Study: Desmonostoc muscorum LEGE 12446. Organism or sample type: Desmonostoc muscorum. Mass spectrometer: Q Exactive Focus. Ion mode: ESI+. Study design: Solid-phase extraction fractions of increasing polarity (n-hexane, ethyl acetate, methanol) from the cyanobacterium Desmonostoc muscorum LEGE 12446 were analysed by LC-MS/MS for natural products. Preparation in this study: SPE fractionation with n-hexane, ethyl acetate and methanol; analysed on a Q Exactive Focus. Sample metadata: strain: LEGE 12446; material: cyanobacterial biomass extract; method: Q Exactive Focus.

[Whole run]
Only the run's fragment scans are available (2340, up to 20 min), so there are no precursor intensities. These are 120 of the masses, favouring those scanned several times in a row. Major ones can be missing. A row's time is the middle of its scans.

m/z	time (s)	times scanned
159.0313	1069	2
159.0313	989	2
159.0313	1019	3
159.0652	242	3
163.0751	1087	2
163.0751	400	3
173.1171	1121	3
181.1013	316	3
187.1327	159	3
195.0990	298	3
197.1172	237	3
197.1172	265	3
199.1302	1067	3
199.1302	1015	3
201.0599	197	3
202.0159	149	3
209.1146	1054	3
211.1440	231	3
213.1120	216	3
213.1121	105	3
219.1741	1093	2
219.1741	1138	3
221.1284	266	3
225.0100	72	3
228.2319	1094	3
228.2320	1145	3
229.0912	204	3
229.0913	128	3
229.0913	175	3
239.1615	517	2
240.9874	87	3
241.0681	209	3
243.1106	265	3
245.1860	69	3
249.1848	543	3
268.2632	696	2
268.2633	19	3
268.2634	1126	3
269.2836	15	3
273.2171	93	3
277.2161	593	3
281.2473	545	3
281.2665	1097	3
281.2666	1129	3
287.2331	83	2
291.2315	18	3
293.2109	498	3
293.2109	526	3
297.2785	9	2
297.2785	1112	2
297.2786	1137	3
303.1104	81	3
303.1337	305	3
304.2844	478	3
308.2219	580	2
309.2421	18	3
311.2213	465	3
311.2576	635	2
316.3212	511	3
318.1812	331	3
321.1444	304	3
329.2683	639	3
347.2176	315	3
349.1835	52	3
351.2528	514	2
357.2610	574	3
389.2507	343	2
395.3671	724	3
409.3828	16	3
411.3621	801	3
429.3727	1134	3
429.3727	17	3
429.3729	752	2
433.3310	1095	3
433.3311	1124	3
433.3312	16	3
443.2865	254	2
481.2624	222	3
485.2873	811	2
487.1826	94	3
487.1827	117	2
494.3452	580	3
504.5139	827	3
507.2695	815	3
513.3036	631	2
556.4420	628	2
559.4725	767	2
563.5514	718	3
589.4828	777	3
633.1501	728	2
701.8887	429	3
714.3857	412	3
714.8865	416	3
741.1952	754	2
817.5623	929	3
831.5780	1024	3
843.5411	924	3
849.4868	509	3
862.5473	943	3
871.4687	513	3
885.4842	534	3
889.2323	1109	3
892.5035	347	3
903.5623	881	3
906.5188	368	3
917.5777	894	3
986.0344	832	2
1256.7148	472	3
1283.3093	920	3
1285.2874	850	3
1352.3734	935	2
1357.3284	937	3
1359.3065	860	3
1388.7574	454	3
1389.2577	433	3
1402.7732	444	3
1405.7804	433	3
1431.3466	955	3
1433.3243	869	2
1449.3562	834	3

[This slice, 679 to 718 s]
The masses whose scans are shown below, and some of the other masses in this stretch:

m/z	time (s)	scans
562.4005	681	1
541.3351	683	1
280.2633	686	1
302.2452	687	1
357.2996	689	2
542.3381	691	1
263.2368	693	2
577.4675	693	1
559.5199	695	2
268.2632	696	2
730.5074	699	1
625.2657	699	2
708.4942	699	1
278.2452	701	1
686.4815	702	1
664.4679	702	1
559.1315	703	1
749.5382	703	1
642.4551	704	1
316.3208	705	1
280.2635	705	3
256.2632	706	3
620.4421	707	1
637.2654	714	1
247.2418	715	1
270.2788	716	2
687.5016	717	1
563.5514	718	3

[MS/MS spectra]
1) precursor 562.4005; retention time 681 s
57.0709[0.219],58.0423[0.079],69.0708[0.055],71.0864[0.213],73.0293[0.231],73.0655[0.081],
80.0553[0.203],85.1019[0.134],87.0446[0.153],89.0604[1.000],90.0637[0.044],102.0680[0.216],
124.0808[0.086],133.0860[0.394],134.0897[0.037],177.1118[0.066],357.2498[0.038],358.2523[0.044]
Low-mass fragments fit 89.0604 C4H9O2+, 87.0446 C4H7O2+, 85.1019 C6H13+, 73.0655 C4H9O+, 73.0293 C3H5O2+, 71.0864 C5H11+, 69.0708 C5H9+.

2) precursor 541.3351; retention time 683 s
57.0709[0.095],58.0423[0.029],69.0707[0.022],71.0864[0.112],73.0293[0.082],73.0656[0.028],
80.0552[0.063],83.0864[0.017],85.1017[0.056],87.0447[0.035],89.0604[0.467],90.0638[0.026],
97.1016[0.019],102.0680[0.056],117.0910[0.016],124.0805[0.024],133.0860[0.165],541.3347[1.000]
Low-mass fragments fit 89.0604 C4H9O2+, 87.0447 C4H7O2+, 85.1017 C6H13+, 73.0656 C4H9O+, 73.0293 C3H5O2+, 71.0864 C5H11+.

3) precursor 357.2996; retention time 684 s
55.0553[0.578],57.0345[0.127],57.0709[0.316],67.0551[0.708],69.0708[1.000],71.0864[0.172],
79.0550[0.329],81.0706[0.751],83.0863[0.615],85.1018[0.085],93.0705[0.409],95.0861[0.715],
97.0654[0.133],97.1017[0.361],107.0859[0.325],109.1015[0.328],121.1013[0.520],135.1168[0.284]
A weak lead: MG 18:1, C21H40O4, [M+H]+.
Annotated peaks:
  55.0553: C4H7+
  57.0345: C3H5O+
  57.0709: C4H9+
  67.0551: C5H7+
  69.0708: C5H9+
  71.0864: C5H11+
  79.0550: C6H7+
  81.0706: C6H9+
  83.0863: C6H11+
  85.1018: C6H13+
  93.0705: C7H9+
  95.0861: C7H11+
  97.0654: C6H9O+
  97.1017: C7H13+
  107.0859: C8H11+
  109.1015: C8H13+
  121.1013: C9H13+
  135.1168: C10H15+

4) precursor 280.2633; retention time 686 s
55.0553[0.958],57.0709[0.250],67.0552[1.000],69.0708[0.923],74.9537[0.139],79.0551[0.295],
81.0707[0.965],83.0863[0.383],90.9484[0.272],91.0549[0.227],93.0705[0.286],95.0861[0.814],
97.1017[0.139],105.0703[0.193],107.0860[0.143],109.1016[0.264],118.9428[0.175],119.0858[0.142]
Ion formula C18H34NO+; adduct and structure open. Class: Fatty Acyls.
Annotated peaks:
  55.0553: C4H7+
  57.0709: C4H9+
  67.0552: C5H7+
  69.0708: C5H9+
  79.0551: C6H7+
  81.0707: C6H9+
  83.0863: C6H11+
  91.0549: C7H7+
  93.0705: C7H9+
  95.0861: C7H11+
  97.1017: C7H13+
  105.0703: C8H9+
  107.0860: C8H11+
  109.1016: C8H13+
  119.0858: C9H11+

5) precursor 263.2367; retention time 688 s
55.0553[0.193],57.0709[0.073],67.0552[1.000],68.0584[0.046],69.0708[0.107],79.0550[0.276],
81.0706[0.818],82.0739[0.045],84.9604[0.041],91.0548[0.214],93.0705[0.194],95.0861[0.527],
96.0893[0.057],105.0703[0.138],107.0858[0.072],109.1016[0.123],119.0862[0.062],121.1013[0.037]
C18H31O+; most likely C18H30O as [M+H]+. No structure assigned. Class: Fatty Acyls.
Annotated peaks:
  55.0553: C4H7+
  57.0709: C4H9+
  67.0552: C5H7+
  69.0708: C5H9+
  79.0550: C6H7+
  81.0706: C6H9+
  91.0548: C7H7+
  93.0705: C7H9+
  95.0861: C7H11+
  105.0703: C8H9+
  107.0858: C8H11+
  109.1016: C8H13+
  119.0862: C9H11+

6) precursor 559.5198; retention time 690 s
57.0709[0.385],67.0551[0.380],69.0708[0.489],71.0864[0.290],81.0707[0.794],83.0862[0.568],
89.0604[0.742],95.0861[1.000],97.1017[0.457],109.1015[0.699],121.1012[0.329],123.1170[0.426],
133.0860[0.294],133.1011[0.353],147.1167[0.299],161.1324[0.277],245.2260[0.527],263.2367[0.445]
A weak lead: FA 18:2 amide, C18H33NO, [2M+H]+. This ion alone may not settle the call.
Annotated peaks:
  57.0709: C4H9+
  67.0551: C5H7+
  69.0708: C5H9+
  71.0864: C5H11+
  81.0707: C6H9+
  83.0862: C6H11+
  95.0861: C7H11+
  97.1017: C7H13+
  109.1015: C8H13+
  121.1012: C9H13+
  123.1170: C9H15+
  133.1011: C10H13+

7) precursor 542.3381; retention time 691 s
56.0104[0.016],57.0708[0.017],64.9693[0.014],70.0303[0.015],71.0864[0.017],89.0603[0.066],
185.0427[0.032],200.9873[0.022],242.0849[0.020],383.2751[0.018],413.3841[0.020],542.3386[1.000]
Low-mass fragments fit 89.0603 C4H9O2+, 71.0864 C5H11+.

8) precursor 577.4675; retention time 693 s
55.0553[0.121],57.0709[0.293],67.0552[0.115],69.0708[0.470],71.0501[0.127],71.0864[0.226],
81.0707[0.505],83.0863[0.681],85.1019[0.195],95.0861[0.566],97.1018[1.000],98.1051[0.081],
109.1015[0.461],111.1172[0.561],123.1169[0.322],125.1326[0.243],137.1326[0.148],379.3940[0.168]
[M+H]+ of C32H64O8; probably CC(O)CCCCCCCCCCCCCCCCCCCCCC(O)CCOC1OC(CO)C(O)C(O)C1O or a near isomer. Class: Fatty Acyls.
Annotated peaks:
  55.0553: C4H7+
  57.0709: C4H9+
  67.0552: C5H7+
  69.0708: C5H9+
  71.0501: C4H7O+
  71.0864: C5H11+
  81.0707: C6H9+
  83.0863: C6H11+
  85.1019: C6H13+
  95.0861: C7H11+
  97.1018: C7H13+
  109.1015: C8H13+
  111.1172: C8H15+
  123.1169: C9H15+
  125.1326: C9H17+
  137.1326: C10H17+

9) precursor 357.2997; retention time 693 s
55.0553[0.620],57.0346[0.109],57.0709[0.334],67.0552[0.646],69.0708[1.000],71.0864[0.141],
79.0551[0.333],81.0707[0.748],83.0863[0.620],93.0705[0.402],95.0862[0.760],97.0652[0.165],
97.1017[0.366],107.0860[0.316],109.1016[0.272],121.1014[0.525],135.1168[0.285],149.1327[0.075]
A weak lead: MG 18:1, C21H40O4, [M+H]+.
Annotated peaks:
  55.0553: C4H7+
  57.0346: C3H5O+
  57.0709: C4H9+
  67.0552: C5H7+
  69.0708: C5H9+
  71.0864: C5H11+
  79.0551: C6H7+
  81.0707: C6H9+
  83.0863: C6H11+
  93.0705: C7H9+
  95.0862: C7H11+
  97.0652: C6H9O+
  97.1017: C7H13+
  107.0860: C8H11+
  109.1016: C8H13+
  121.1014: C9H13+
  135.1168: C10H15+
  149.1327: C11H17+

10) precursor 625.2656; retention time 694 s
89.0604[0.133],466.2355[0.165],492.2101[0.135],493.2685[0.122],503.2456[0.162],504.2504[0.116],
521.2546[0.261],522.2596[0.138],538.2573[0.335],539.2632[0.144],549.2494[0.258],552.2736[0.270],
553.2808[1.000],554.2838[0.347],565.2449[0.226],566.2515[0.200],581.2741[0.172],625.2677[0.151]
Low-mass fragments fit 89.0604 C4H9O2+.

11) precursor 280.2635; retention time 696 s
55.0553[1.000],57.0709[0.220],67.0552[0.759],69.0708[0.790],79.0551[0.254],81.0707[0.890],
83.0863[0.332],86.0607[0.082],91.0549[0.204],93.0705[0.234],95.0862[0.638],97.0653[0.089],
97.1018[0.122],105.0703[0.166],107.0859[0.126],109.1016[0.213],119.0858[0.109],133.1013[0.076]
Ion formula C18H34NO+; adduct and structure open. Class: Fatty Acyls.
Annotated peaks:
  55.0553: C4H7+
  57.0709: C4H9+
  67.0552: C5H7+
  69.0708: C5H9+
  79.0551: C6H7+
  81.0707: C6H9+
  83.0863: C6H11+
  86.0607: C4H8NO+
  91.0549: C7H7+
  93.0705: C7H9+
  95.0862: C7H11+
  97.0653: C6H9O+
  97.1018: C7H13+
  105.0703: C8H9+
  107.0859: C8H11+
  109.1016: C8H13+
  119.0858: C9H11+
  133.1013: C10H13+

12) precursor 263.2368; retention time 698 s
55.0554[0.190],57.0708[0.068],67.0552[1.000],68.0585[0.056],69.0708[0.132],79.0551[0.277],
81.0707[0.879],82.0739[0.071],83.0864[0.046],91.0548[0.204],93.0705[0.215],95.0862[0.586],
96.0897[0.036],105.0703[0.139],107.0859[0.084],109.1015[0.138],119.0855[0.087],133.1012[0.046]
C18H31O+; most likely C18H30O as [M+H]+. No structure assigned. Class: Fatty Acyls.
Annotated peaks:
  55.0554: C4H7+
  57.0708: C4H9+
  67.0552: C5H7+
  69.0708: C5H9+
  79.0551: C6H7+
  81.0707: C6H9+
  83.0864: C6H11+
  91.0548: C7H7+
  93.0705: C7H9+
  95.0862: C7H11+
  105.0703: C8H9+
  107.0859: C8H11+
  109.1015: C8H13+
  119.0855: C9H11+
  133.1012: C10H13+

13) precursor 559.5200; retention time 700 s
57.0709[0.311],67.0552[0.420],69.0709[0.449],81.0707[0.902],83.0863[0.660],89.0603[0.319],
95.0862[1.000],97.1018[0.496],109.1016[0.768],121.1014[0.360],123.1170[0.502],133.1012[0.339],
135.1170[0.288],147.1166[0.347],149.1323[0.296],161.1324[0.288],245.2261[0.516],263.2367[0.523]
Ion formula C36H67N2O2+; adduct and structure open.
Annotated peaks:
  57.0709: C4H9+
  67.0552: C5H7+
  69.0709: C5H9+
  81.0707: C6H9+
  83.0863: C6H11+
  95.0862: C7H11+
  97.1018: C7H13+
  109.1016: C8H13+
  121.1014: C9H13+
  123.1170: C9H15+
  133.1012: C10H13+
  135.1170: C10H15+

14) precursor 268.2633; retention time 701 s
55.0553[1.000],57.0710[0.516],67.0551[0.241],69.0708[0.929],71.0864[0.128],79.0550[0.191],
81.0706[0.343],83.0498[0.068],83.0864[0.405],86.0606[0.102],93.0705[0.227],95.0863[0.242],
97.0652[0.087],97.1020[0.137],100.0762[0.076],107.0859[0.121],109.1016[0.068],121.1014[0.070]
Tentative composition C17H34NO+. This spectrum alone may not be enough to confirm it.
Annotated peaks:
  55.0553: C4H7+
  57.0710: C4H9+
  67.0551: C5H7+
  69.0708: C5H9+
  71.0864: C5H11+
  79.0550: C6H7+
  81.0706: C6H9+
  83.0498: C5H7O+
  83.0864: C6H11+
  86.0606: C4H8NO+
  93.0705: C7H9+
  95.0863: C7H11+
  97.0652: C6H9O+
  97.1020: C7H13+
  100.0762: C5H10NO+
  107.0859: C8H11+
  109.1016: C8H13+
  121.1014: C9H13+

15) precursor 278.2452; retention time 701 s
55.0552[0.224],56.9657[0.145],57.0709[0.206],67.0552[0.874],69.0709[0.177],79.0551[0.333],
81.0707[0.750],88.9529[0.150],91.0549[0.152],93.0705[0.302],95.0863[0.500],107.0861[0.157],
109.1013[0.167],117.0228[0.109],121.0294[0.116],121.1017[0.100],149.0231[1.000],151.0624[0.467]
Ion formula C16H33NNaO+; adduct and structure open. Class: Fatty Acyls. This ion alone may not settle the call.
Annotated peaks:
  55.0552: C4H7+
  57.0709: C4H9+
  67.0552: C5H7+
  69.0709: C5H9+
  79.0551: C6H7+
  81.0707: C6H9+
  93.0705: C7H9+
  95.0863: C7H11+
  107.0861: C8H11+
  109.1013: C8H13+
  121.1017: C9H13+

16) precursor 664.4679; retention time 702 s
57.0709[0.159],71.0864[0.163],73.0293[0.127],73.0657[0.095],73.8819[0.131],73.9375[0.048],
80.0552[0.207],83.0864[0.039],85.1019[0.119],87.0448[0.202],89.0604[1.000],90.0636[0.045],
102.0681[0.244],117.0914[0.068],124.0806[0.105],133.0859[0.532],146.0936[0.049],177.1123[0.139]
Low-mass fragments fit 117.0914 C6H13O2+, 89.0604 C4H9O2+, 87.0448 C4H7O2+, 85.1019 C6H13+, 73.0657 C4H9O+, 73.0293 C3H5O2+, 71.0864 C5H11+.

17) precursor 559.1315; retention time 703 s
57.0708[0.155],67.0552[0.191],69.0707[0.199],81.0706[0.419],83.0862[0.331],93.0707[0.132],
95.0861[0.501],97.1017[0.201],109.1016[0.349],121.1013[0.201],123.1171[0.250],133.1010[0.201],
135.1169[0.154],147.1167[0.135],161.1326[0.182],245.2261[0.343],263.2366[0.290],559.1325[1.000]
Low-mass fragments fit 123.1171 C9H15+, 109.1016 C8H13+, 97.1017 C7H13+, 95.0861 C7H11+, 93.0707 C7H9+, 83.0862 C6H11+, 81.0706 C6H9+, 69.0707 C5H9+.

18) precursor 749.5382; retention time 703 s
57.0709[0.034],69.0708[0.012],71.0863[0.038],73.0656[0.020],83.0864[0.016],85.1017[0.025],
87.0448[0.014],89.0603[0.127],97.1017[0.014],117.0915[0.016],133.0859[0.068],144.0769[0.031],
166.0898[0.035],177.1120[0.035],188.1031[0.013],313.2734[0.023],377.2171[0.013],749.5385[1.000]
Tentative composition C38H78NaO12+.
Chance of each structure for C38H78O12 [M+Na]+:
  CCCCCCCCCCCCCCCCOCCOCCOCCOCCOCCOCCOCCOCCOCCOCCOCCO, p=45%
  none of these, p=55%
Annotated peaks:
  57.0709: C4H9+
  69.0708: C5H9+
  71.0863: C5H11+
  73.0656: C4H9O+
  83.0864: C6H11+
  85.1017: C6H13+
  87.0448: C4H7O2+
  89.0603: C4H9O2+
  97.1017: C7H13+
  117.0915: C6H13O2+
  133.0859: C6H13O3+
  377.2171: C16H34NaO8+
  749.5385: C38H78NaO12+ (precursor)

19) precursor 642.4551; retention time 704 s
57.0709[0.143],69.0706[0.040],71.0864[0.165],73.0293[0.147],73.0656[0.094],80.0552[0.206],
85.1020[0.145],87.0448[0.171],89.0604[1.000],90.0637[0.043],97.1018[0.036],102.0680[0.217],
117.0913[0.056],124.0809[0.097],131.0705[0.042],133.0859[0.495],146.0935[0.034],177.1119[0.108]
Low-mass fragments fit 117.0913 C6H13O2+, 89.0604 C4H9O2+, 87.0448 C4H7O2+, 85.1020 C6H13+, 73.0656 C4H9O+, 73.0293 C3H5O2+, 71.0864 C5H11+.

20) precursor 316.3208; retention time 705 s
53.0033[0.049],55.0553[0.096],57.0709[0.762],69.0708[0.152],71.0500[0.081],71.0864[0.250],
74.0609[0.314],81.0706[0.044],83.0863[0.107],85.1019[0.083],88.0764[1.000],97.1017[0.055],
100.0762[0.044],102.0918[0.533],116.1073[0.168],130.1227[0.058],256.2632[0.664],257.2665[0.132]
Tentative composition C19H42NO2+.
Annotated peaks:
  55.0553: C4H7+
  57.0709: C4H9+
  69.0708: C5H9+
  71.0500: C4H7O+
  71.0864: C5H11+
  81.0706: C6H9+
  83.0863: C6H11+
  85.1019: C6H13+
  97.1017: C7H13+

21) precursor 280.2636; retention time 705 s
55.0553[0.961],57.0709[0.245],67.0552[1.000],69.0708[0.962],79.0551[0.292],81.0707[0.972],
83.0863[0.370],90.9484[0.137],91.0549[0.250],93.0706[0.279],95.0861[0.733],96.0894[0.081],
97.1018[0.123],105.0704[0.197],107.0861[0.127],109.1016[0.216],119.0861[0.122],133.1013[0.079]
Ion formula C18H34NO+; adduct and structure open. Possibly formed in the source.
Annotated peaks:
  55.0553: C4H7+
  57.0709: C4H9+
  67.0552: C5H7+
  69.0708: C5H9+
  79.0551: C6H7+
  81.0707: C6H9+
  83.0863: C6H11+
  91.0549: C7H7+
  93.0706: C7H9+
  95.0861: C7H11+
  97.1018: C7H13+
  105.0704: C8H9+
  107.0861: C8H11+
  109.1016: C8H13+
  119.0861: C9H11+
  133.1013: C10H13+

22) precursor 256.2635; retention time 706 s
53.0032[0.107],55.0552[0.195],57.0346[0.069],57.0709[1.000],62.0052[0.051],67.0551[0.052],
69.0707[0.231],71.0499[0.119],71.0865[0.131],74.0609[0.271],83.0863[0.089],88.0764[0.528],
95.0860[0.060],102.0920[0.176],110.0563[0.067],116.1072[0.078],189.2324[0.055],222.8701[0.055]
[M+H]+ of C16H33NO; probably Palmitamide, CCCCCCCCCCCCCCCC(N)=O or a near isomer. Class: Fatty Acyls.
Annotated peaks:
  55.0552: C4H7+
  57.0346: C3H5O+
  57.0709: C4H9+
  67.0551: C5H7+
  69.0707: C5H9+
  71.0499: C4H7O+
  71.0865: C5H11+
  74.0609: C3H8NO+
  83.0863: C6H11+
  88.0764: C4H10NO+
  95.0860: C7H11+
  102.0920: C5H12NO+
  116.1072: C6H14NO+

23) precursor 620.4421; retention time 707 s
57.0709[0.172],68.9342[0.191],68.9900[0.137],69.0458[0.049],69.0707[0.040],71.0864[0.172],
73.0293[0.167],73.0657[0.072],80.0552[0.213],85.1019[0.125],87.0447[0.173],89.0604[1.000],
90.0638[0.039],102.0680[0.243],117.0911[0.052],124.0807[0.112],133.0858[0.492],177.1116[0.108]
Low-mass fragments fit 89.0604 C4H9O2+, 87.0447 C4H7O2+, 85.1019 C6H13+, 73.0657 C4H9O+, 73.0293 C3H5O2+, 71.0864 C5H11+.

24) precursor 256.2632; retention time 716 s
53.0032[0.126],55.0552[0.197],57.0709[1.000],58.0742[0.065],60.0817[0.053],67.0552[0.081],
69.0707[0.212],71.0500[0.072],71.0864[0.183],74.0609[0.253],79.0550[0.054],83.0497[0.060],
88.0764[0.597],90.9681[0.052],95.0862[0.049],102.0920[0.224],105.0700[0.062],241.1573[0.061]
[M+H]+ of C16H33NO; probably Palmitamide, CCCCCCCCCCCCCCCC(N)=O or a near isomer. Class: Fatty Acyls.
Annotated peaks:
  55.0552: C4H7+
  57.0709: C4H9+
  60.0817: C3H10N+
  67.0552: C5H7+
  69.0707: C5H9+
  71.0500: C4H7O+
  71.0864: C5H11+
  74.0609: C3H8NO+
  79.0550: C6H7+
  83.0497: C5H7O+
  88.0764: C4H10NO+
  95.0862: C7H11+
  102.0920: C5H12NO+

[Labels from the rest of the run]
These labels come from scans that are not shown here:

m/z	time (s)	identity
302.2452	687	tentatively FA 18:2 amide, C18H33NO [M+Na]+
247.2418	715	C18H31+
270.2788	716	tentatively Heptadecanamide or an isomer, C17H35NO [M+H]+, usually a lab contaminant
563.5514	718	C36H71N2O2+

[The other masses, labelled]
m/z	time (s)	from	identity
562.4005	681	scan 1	unassigned
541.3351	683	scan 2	unassigned
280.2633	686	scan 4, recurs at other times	C18H34NO+ (perhaps background, or a peak's tail)
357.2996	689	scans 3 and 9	tentatively MG 18:1, C21H40O4 [M+H]+
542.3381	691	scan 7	unassigned
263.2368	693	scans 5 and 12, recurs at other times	probably C18H30O [M+H]+ (perhaps background, or a peak's tail)
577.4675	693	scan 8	likely CC(O)CCCCCCCCCCCCCCCCCCCCCC(O)CCOC1OC(CO)C(O)C(O)C1O or an isomer, C32H64O8 [M+H]+
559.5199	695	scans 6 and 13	tentatively FA 18:2 amide, C18H33NO [2M+H]+
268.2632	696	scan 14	tentatively C17H34NO+
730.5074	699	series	probably a PEG-type polymer or detergent, in a series 44.026 Da apart in neutral mass
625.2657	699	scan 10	unassigned
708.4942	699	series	probably a PEG-type polymer or detergent, in a series 44.026 Da apart in neutral mass
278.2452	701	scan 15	probably C16H33NNaO+
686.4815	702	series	probably a PEG-type polymer or detergent, in a series 44.026 Da apart in neutral mass
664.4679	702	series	probably a PEG-type polymer or detergent, in a series 44.026 Da apart in neutral mass
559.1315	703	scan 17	unassigned
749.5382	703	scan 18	tentatively C38H78NaO12+
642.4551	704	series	probably a PEG-type polymer or detergent, in a series 44.026 Da apart in neutral mass
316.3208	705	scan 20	tentatively C19H42NO2+
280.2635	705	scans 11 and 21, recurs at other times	C18H34NO+ (perhaps background, or a peak's tail)
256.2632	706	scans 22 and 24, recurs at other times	likely Palmitamide or an isomer, C16H33NO [M+H]+, usually a lab contaminant (perhaps background, or a peak's tail)
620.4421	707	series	probably a PEG-type polymer or detergent, in a series 44.026 Da apart in neutral mass
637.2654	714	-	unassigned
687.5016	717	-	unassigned